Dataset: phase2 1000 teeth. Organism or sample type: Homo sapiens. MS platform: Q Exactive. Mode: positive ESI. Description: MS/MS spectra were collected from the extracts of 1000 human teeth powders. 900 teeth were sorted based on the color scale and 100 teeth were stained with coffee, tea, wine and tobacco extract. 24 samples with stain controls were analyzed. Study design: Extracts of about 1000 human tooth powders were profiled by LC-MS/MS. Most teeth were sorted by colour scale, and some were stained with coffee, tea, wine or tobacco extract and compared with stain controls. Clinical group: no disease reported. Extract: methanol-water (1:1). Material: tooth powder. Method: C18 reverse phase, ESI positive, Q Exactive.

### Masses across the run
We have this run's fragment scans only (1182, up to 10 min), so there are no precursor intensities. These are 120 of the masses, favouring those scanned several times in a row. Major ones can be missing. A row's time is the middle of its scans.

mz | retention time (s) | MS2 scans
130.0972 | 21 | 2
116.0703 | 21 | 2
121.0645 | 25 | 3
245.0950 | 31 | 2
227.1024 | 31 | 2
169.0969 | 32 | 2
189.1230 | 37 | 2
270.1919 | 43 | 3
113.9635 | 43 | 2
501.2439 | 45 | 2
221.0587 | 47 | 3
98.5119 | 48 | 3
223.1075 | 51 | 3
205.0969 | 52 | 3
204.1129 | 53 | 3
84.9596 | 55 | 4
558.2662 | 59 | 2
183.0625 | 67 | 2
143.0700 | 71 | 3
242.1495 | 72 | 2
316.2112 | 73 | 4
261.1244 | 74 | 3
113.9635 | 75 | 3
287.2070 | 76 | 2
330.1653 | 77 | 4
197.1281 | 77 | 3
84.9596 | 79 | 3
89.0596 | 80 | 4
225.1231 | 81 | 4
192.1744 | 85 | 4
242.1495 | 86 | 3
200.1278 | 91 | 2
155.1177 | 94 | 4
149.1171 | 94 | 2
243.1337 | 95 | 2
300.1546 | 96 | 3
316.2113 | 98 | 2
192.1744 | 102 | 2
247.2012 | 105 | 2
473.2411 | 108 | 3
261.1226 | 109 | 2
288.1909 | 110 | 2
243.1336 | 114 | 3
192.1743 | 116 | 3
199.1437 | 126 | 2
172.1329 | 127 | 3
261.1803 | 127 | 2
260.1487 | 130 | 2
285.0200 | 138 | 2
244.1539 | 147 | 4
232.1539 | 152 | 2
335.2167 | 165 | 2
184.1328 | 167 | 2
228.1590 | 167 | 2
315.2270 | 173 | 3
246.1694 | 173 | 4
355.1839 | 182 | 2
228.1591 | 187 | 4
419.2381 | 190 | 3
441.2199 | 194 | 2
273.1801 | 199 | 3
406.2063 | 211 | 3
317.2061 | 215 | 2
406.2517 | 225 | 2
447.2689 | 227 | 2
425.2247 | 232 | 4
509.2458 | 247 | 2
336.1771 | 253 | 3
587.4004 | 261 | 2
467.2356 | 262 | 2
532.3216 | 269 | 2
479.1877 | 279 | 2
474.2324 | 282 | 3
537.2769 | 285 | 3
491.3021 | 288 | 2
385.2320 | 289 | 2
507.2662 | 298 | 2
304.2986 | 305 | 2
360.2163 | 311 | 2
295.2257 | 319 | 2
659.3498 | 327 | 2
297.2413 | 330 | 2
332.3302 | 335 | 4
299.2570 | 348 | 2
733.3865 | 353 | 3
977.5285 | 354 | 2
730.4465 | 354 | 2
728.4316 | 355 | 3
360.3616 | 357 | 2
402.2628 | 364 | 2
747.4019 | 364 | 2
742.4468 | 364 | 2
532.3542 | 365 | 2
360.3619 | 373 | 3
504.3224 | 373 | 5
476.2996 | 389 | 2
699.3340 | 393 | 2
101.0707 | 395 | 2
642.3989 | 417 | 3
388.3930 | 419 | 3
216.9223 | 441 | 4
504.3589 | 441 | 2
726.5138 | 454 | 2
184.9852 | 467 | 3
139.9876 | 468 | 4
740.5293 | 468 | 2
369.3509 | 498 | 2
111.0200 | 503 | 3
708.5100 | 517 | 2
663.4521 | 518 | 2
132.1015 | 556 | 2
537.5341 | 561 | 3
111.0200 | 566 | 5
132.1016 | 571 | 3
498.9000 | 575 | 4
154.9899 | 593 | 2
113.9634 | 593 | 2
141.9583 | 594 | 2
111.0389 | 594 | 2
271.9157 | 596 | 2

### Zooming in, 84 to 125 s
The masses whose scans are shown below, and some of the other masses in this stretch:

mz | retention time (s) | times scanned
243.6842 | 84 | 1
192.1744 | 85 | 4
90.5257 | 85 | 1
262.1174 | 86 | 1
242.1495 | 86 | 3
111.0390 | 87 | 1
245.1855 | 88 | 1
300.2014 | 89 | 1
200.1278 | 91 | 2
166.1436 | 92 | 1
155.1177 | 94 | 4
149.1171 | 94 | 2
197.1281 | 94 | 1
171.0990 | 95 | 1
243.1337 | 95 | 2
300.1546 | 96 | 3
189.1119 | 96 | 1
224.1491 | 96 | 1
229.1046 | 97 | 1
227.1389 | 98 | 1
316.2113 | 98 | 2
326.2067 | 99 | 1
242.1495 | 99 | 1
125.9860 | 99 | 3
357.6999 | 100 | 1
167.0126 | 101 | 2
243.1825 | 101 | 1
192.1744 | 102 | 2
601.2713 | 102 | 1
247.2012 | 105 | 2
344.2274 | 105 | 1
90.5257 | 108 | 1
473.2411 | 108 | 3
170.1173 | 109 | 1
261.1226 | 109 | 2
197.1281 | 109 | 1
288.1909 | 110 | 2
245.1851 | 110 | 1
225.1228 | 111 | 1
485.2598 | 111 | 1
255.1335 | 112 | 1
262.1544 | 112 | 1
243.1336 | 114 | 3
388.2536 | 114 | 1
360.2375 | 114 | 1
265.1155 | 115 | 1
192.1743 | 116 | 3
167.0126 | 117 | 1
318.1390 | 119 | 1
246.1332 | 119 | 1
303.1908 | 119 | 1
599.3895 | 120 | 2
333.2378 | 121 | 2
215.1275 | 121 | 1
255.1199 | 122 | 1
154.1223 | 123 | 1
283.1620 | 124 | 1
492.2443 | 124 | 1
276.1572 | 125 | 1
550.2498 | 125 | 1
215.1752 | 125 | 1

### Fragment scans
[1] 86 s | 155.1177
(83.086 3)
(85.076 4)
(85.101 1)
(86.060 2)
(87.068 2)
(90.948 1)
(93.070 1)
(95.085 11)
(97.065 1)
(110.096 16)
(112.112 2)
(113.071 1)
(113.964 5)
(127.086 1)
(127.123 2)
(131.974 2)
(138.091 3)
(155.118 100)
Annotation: Composition C8H15N2O+; not identified further. (p = 0.99).
Fragment ions: 83.086 C6H11+; 85.076 C4H9N2+; 85.101 C6H13+; 86.060 C4H8NO+; 93.070 C7H9+; 95.085 C7H11+; 110.096 C7H12N+; 112.112 C7H14N+; 113.071 C5H9N2O+; 127.086 C6H11N2O+; 127.123 C7H15N2+; 138.091 C8H12NO+; 155.118 C8H15N2O+ precursor

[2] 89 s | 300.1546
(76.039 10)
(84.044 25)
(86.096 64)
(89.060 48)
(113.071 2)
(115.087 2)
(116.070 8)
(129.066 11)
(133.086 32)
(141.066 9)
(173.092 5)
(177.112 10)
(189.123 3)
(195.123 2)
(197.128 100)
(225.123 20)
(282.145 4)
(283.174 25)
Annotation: C13H22N3O5+; most likely C13H21N3O5 as [M+H]+. No structure assigned. (p = 0.86).
Fragment ions: 76.039 C2H6NO2+; 84.044 C4H6NO+; 86.096 C5H12N+; 89.060 C4H9O2+; 116.070 C5H10NO2+; 129.066 C5H9N2O2+; 133.086 C6H13O3+; 141.066 C6H9N2O2+; 173.092 C7H13N2O3+; 177.112 C8H17O4+; 197.128 C10H17N2O2+; 225.123 C11H17N2O3+

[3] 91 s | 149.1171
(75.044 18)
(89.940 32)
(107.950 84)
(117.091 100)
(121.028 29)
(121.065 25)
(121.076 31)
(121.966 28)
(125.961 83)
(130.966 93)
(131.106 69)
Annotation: Best ion formula, uncertain: C7H17O3+. A better scan would help confirm this.

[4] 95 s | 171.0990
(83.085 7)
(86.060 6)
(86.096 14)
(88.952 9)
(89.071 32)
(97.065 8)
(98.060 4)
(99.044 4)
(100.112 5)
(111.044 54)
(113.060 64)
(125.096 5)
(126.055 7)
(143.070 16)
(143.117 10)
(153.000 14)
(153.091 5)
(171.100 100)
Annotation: Fragments with one fitting formula: 126.055 C6H8NO2+, 113.060 C6H9O2+, 111.044 C6H7O2+, 99.044 C5H7O2+, 98.060 C5H8NO+, 97.065 C6H9O+. No confident formula. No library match.

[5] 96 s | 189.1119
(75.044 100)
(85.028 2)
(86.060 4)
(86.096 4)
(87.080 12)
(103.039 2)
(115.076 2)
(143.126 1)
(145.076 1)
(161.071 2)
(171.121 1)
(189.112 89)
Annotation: C9H17O4+; most likely C9H16O4 as [M+H]+. No structure assigned. (p = 0.76).
Fragment ions: 75.044 C3H7O2+; 87.080 C5H11O+; 189.112 C9H17O4+ precursor
Possible structures for C9H16O4 [M+H]+ (probability): 0.10 1-propanoyloxypropyl propanoate, CCC(=O)OC(CC)OC(=O)CC; 0.05 OCCCC=CC1OCC(CO)O1 (in silico); 0.85 other

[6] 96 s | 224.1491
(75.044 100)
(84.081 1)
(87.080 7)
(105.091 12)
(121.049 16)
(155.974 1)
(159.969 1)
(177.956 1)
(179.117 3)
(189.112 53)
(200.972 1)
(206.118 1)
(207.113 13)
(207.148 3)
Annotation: Best ion formula, uncertain: C9H22NO5+. (p = 0.81).
Fragment ions: 75.044 C3H7O2+; 87.080 C5H11O+; 105.091 C5H13O2+; 121.049 C4H9O4+; 189.112 C9H17O4+

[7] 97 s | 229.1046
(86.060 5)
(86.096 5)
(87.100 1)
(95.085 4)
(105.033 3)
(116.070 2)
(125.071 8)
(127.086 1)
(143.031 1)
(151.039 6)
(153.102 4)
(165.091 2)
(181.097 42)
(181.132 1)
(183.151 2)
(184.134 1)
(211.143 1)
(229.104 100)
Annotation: Fragments with one fitting formula: 153.102 C8H13N2O+, 125.071 C6H9N2O+, 86.096 C5H12N+, 86.060 C4H8NO+. No confident formula. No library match.

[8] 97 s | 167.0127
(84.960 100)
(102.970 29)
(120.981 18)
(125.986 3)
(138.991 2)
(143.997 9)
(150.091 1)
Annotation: Likely inorganic or metal-containing ion. (p = 0.80)

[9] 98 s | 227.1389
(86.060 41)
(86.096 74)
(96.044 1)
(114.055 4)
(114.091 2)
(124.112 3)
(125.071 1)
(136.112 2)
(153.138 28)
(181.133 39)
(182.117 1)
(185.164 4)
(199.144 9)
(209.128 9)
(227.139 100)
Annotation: C11H19N2O3+; most likely C11H18N2O3 as [M+H]+. No structure assigned. (p = 0.98). Class: Carboxylic acids and derivatives.
Fragment ions: 86.060 C4H8NO+; 86.096 C5H12N+; 114.055 C5H8NO2+; 124.112 C8H14N+; 153.138 C9H17N2+; 181.133 C10H17N2O+; 199.144 C10H19N2O2+; 209.128 C11H17N2O2+; 227.139 C11H19N2O3+ precursor
Possible structures for C11H18N2O3 [M+H]+ (probability): 0.27 CC(C)CC1NC(=O)C2C(O)CCN2C1=O; 0.12 cyclo(L-Leu-L-4-Hyp), CC(C)CC1NC(=O)C2CC(O)CN2C1=O; 0.09 cyclo(2-Hydroxy-Pro-Leu), CC(C)CC1NC(=O)C2(O)CCCN2C1=O; 0.06 CCC(C)C1NC(=O)C2C(O)CCN2C1=O; 0.06 CC(C)CC1N=C(O)C2CCC(O)N2C1=O; 0.40 other

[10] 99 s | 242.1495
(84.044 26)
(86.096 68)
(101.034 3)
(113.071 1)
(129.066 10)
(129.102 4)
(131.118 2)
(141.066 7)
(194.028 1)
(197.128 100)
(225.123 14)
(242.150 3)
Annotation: Tentatively CC(C)CC1NC(=O)C(CCC(N)=O)NC1=O or a related isomer (C11H19N3O3, [M+H]+). (p = 0.63). Class: Carboxylic acids and derivatives.
Fragment ions: 84.044 C4H6NO+; 86.096 C5H12N+; 129.066 C5H9N2O2+; 141.066 C6H9N2O2+; 197.128 C10H17N2O2+; 225.123 C11H17N2O3+; 242.150 C11H20N3O3+ precursor

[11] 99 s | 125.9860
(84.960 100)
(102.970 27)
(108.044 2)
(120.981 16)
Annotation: Probably not a sample metabolite as such: calcium adduct ion, CaC3H4NO2+. (p = 0.65)

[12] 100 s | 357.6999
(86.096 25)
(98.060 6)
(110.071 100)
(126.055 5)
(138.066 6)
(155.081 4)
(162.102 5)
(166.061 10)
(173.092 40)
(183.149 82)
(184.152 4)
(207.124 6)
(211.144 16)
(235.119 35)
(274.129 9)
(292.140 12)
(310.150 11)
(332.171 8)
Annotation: Fragments with one fitting formula: 138.066 C6H8N3O+, 110.071 C5H8N3+, 98.060 C5H8NO+, 86.096 C5H12N+. No confident formula. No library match.

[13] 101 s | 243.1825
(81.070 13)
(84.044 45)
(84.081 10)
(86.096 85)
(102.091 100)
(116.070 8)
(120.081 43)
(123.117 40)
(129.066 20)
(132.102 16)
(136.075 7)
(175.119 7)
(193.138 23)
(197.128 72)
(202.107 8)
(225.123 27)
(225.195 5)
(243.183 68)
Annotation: Fragments with one fitting formula: 132.102 C6H14NO2+, 129.066 C5H9N2O2+, 123.117 C9H15+, 120.081 C8H10N+, 116.070 C5H10NO2+, 102.091 C5H12NO+, 86.096 C5H12N+, 84.081 C5H10N+, 84.044 C4H6NO+, 81.070 C6H9+. No confident formula. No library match.

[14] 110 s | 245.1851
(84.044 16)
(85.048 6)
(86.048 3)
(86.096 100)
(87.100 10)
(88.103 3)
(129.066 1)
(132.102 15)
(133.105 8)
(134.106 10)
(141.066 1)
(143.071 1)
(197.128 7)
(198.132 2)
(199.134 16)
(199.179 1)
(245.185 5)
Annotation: Likely Leucylleucine, CC(C)CC(N)C(=O)NC(CC(C)C)C(=O)O or a close isomer (C12H24N2O3, [M+H]+). (p = 0.82). Class: Carboxylic acids and derivatives.
Fragment ions: 84.044 C4H6NO+; 86.096 C5H12N+; 132.102 C6H14NO2+; 197.128 C10H17N2O2+; 245.185 C12H25N2O3+ precursor
Possible structures for C12H24N2O3 [M+H]+ (probability): 0.23 Leucylleucine, CC(C)CC(N)C(=O)NC(CC(C)C)C(=O)O; 0.11 H-Leu-Ile-OH, CCC(C)C(NC(=O)C(N)CC(C)C)C(=O)O; 0.06 H-Ile-Leu-OH, CCC(C)C(N)C(=O)NC(CC(C)C)C(=O)O; 0.03 Isoleucylisoleucine, CCC(C)C(N)C(=O)NC(C(=O)O)C(C)CC; 0.57 other

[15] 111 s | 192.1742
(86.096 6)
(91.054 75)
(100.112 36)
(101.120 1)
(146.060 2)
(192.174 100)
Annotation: Tentatively Benzyl-triethylammonium, CC[N+](CC)(CC)Cc1ccccc1 or a related isomer (C13H22N, [M]+). (p = 0.68).
Fragment ions: 86.096 C5H12N+; 91.054 C7H7+; 100.112 C6H14N+; 192.174 C13H22N+ precursor
Possible structures for C13H22N [M]+ (probability): 0.47 Benzyl-triethylammonium, CC[N+](CC)(CC)Cc1ccccc1; 0.53 other

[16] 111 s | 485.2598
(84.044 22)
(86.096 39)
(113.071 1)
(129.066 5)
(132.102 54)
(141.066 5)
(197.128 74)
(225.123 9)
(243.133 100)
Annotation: Best ion formula, uncertain: C22H37N4O8+. (p = 0.90). Class: Carboxylic acids and derivatives.
Fragment ions: 84.044 C4H6NO+; 86.096 C5H12N+; 129.066 C5H9N2O2+; 132.102 C6H14NO2+; 141.066 C6H9N2O2+; 197.128 C10H17N2O2+; 225.123 C11H17N2O3+; 243.133 C11H19N2O4+

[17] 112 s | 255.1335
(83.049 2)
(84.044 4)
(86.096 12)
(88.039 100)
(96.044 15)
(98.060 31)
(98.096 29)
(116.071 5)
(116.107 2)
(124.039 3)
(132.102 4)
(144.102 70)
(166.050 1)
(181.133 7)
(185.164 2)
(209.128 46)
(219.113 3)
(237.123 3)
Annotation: C12H19N2O4+; most likely C12H18N2O4 as [M+H]+. No structure assigned. (p = 0.83). Class: Carboxylic acids and derivatives.
Fragment ions: 86.096 C5H12N+; 88.039 C3H6NO2+; 96.044 C5H6NO+; 98.060 C5H8NO+; 98.096 C6H12N+; 116.071 C5H10NO2+; 132.102 C6H14NO2+; 144.102 C7H14NO2+; 181.133 C10H17N2O+; 209.128 C11H17N2O2+

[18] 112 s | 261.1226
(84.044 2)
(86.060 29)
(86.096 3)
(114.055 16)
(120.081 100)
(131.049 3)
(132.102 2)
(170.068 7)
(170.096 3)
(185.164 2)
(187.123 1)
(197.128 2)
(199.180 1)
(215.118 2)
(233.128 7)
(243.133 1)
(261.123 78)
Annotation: Likely cyclo(-L-Phe-D-6-Hyp), O=C1C(Cc2ccccc2)N=C(O)C2(O)CCCN12 or a close isomer (C14H16N2O3, [M+H]+). (p = 0.72).
Fragment ions: 86.060 C4H8NO+; 114.055 C5H8NO2+; 120.081 C8H10N+; 233.128 C13H17N2O2+; 261.123 C14H17N2O3+ precursor

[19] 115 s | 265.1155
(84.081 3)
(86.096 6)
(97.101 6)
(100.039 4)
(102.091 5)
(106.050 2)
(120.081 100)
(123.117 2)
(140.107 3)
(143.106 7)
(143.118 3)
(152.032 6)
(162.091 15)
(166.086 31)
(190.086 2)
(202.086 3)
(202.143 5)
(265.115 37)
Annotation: Best ion formula, uncertain: C11H18N2NaO4+. A better scan would help confirm this. (p = 0.75).
Fragment ions: 86.096 C5H12N+; 97.101 C7H13+; 100.039 C4H6NO2+; 102.091 C5H12NO+; 120.081 C8H10N+; 143.106 C8H15O2+; 152.032 C5H7NNaO3+; 162.091 C10H12NO+; 166.086 C9H12NO2+; 265.115 C11H18N2NaO4+ precursor
Possible structures for C11H18N2O4 [M+Na]+ (probability): 0.10 Pyroglutamylleucine, CC(C)CC(NC(=O)C1CCC(=O)N1)C(=O)O; 0.90 other

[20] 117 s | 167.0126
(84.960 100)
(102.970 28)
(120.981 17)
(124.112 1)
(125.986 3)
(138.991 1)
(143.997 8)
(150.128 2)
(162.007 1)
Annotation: Likely inorganic or metal-containing ion. (p = 0.80)

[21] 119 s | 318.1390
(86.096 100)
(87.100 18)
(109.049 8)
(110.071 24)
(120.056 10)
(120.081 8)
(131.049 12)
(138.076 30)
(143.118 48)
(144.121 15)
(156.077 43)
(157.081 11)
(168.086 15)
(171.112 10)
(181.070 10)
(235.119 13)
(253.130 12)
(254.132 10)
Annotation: Mass differences fit C6H12O6 to 138.076. Fragments with one fitting formula: 156.077 C6H10N3O2+, 120.056 C6H6N3+, 110.071 C5H8N3+, 109.049 C3H9O4+, 86.096 C5H12N+. No confident formula. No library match.

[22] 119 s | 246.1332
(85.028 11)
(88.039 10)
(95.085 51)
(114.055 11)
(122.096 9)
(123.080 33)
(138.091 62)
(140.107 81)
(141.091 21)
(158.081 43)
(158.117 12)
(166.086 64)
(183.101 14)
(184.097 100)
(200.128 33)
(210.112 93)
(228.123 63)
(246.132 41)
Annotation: C11H20NO5+; most likely C11H19NO5 as [M+H]+. No structure assigned. (p = 0.84).
Fragment ions: 85.028 C4H5O2+; 88.039 C3H6NO2+; 95.085 C7H11+; 114.055 C5H8NO2+; 122.096 C8H12N+; 123.080 C8H11O+; 138.091 C8H12NO+; 140.107 C8H14NO+; 141.091 C8H13O2+; 158.081 C7H12NO3+; 158.117 C8H16NO2+; 166.086 C9H12NO2+; 183.101 C10H15O3+; 184.097 C9H14NO3+; 200.128 C10H18NO3+; 210.112 C11H16NO3+; 228.123 C11H18NO4+; 246.132 C11H20NO5+ precursor

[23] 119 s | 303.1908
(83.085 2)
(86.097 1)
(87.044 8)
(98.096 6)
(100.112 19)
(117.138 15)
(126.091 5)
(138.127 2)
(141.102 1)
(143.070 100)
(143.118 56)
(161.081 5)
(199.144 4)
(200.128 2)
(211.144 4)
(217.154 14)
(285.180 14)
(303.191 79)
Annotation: C14H27N2O5+; most likely C14H26N2O5 as [M+H]+. No structure assigned. (p = 0.86).
Fragment ions: 87.044 C4H7O2+; 98.096 C6H12N+; 100.112 C6H14N+; 117.138 C6H17N2+; 126.091 C7H12NO+; 143.070 C7H11O3+; 143.118 C7H15N2O+; 161.081 C7H13O4+; 217.154 C10H21N2O3+; 285.180 C14H25N2O4+; 303.191 C14H27N2O5+ precursor

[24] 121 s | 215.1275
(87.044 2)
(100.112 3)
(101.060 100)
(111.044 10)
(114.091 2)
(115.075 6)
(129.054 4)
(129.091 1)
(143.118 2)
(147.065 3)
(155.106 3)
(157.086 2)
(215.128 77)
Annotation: Best ion formula, uncertain: C11H19O4+. (p = 0.79).
Fragment ions: 101.060 C5H9O2+; 111.044 C6H7O2+; 115.075 C6H11O2+; 129.054 C6H9O3+; 215.128 C11H19O4+ precursor
Possible structures for C11H18O4 [M+H]+ (probability): 0.17 1-O-ethyl 6-O-prop-2-enyl hexanedioate, C=CCOC(=O)CCCCC(=O)OCC; 0.07 3,3-dimethyl-1,5-dioxacycloundecane-6,11-dione, CC1(C)COC(=O)CCCCC(=O)OC1; 0.76 other

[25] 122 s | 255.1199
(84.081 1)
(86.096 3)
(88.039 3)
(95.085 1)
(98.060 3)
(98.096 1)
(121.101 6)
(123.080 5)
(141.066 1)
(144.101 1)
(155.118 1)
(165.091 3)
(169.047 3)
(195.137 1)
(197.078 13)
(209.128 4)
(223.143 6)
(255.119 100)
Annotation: Fragments with one fitting formula: 144.101 C7H14NO2+, 98.096 C6H12N+, 98.060 C5H8NO+, 95.085 C7H11+, 88.039 C3H6NO2+, 86.096 C5H12N+, 84.081 C5H10N+. No confident formula. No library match.

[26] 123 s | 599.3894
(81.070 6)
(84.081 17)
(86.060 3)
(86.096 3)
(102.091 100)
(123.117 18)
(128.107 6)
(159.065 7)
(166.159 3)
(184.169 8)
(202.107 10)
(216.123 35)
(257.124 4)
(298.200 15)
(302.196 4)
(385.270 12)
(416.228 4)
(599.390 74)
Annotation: Fragments with one fitting formula: 159.065 C7H11O4+, 128.107 C7H14NO+, 123.117 C9H15+, 102.091 C5H12NO+, 84.081 C5H10N+, 81.070 C6H9+. Formula candidates: C31H55N2O9+, score 0.38. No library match.

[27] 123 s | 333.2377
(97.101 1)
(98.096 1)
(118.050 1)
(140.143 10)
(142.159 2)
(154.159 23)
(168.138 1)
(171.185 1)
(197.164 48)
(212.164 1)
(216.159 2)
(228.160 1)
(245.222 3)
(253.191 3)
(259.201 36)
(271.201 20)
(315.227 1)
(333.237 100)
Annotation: C16H33N2O5+; most likely C16H32N2O5 as [M+H]+. No structure assigned. (p = 0.94).
Fragment ions: 140.143 C9H18N+; 142.159 C9H20N+; 154.159 C10H20N+; 197.164 C11H21N2O+; 216.159 C11H22NO3+; 245.222 C13H29N2O2+; 253.191 C14H25N2O2+; 259.201 C13H27N2O3+; 271.201 C14H27N2O3+; 333.237 C16H33N2O5+ precursor

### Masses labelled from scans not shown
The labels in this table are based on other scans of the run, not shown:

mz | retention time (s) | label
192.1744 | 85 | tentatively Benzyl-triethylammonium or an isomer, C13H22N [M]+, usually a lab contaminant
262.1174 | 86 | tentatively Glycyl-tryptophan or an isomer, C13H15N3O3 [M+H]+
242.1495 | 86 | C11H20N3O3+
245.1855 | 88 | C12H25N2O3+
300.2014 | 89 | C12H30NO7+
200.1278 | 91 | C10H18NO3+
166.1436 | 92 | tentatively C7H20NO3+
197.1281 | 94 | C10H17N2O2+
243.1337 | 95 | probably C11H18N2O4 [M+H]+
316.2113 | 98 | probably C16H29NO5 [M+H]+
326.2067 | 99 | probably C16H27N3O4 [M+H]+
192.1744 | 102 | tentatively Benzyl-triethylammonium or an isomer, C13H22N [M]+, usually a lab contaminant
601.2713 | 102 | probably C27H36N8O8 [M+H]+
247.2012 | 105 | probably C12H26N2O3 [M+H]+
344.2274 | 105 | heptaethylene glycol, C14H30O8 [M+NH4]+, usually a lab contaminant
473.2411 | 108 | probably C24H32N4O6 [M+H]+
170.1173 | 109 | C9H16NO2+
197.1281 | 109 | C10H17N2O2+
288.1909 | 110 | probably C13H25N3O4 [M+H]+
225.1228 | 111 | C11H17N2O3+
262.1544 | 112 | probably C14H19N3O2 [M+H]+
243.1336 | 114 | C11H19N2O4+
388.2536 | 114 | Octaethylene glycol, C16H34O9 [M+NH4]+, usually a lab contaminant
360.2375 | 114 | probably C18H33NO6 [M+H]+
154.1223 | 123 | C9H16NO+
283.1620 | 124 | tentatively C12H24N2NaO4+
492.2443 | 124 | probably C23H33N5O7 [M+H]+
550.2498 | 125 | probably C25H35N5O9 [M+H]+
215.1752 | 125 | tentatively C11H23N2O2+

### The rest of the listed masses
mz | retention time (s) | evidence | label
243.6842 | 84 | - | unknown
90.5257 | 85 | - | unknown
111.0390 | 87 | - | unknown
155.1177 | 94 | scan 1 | C8H15N2O+
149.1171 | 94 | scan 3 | tentatively C7H17O3+
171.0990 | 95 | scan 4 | unknown
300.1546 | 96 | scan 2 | probably C13H21N3O5 [M+H]+
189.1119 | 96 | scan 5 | probably C9H16O4 [M+H]+
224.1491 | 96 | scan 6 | tentatively C9H22NO5+
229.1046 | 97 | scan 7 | unknown
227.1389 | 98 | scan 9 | probably C11H18N2O3 [M+H]+
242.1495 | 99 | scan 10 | tentatively CC(C)CC1NC(=O)C(CCC(N)=O)NC1=O or an isomer, C11H19N3O3 [M+H]+
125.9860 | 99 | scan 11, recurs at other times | probably a calcium adduct ion (perhaps background, or a peak's tail)
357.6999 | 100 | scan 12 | unknown
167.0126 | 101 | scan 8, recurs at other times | probably an inorganic or metal-containing ion (perhaps background, or a peak's tail)
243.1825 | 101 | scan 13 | unknown
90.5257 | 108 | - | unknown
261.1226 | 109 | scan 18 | likely cyclo(-L-Phe-D-6-Hyp) or an isomer, C14H16N2O3 [M+H]+
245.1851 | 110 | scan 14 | likely Leucylleucine or an isomer, C12H24N2O3 [M+H]+
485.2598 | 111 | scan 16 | tentatively C22H37N4O8+
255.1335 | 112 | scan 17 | probably C12H18N2O4 [M+H]+
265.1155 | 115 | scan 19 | tentatively C11H18N2NaO4+
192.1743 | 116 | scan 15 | tentatively Benzyl-triethylammonium or an isomer, C13H22N [M]+, usually a lab contaminant
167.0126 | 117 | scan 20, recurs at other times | probably an inorganic or metal-containing ion (perhaps background, or a peak's tail)
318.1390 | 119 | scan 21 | unknown
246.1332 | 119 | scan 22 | probably C11H19NO5 [M+H]+
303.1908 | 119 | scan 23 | probably C14H26N2O5 [M+H]+
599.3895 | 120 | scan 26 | unknown
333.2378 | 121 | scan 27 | probably C16H32N2O5 [M+H]+
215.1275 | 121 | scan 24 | tentatively C11H19O4+
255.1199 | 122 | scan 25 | unknown
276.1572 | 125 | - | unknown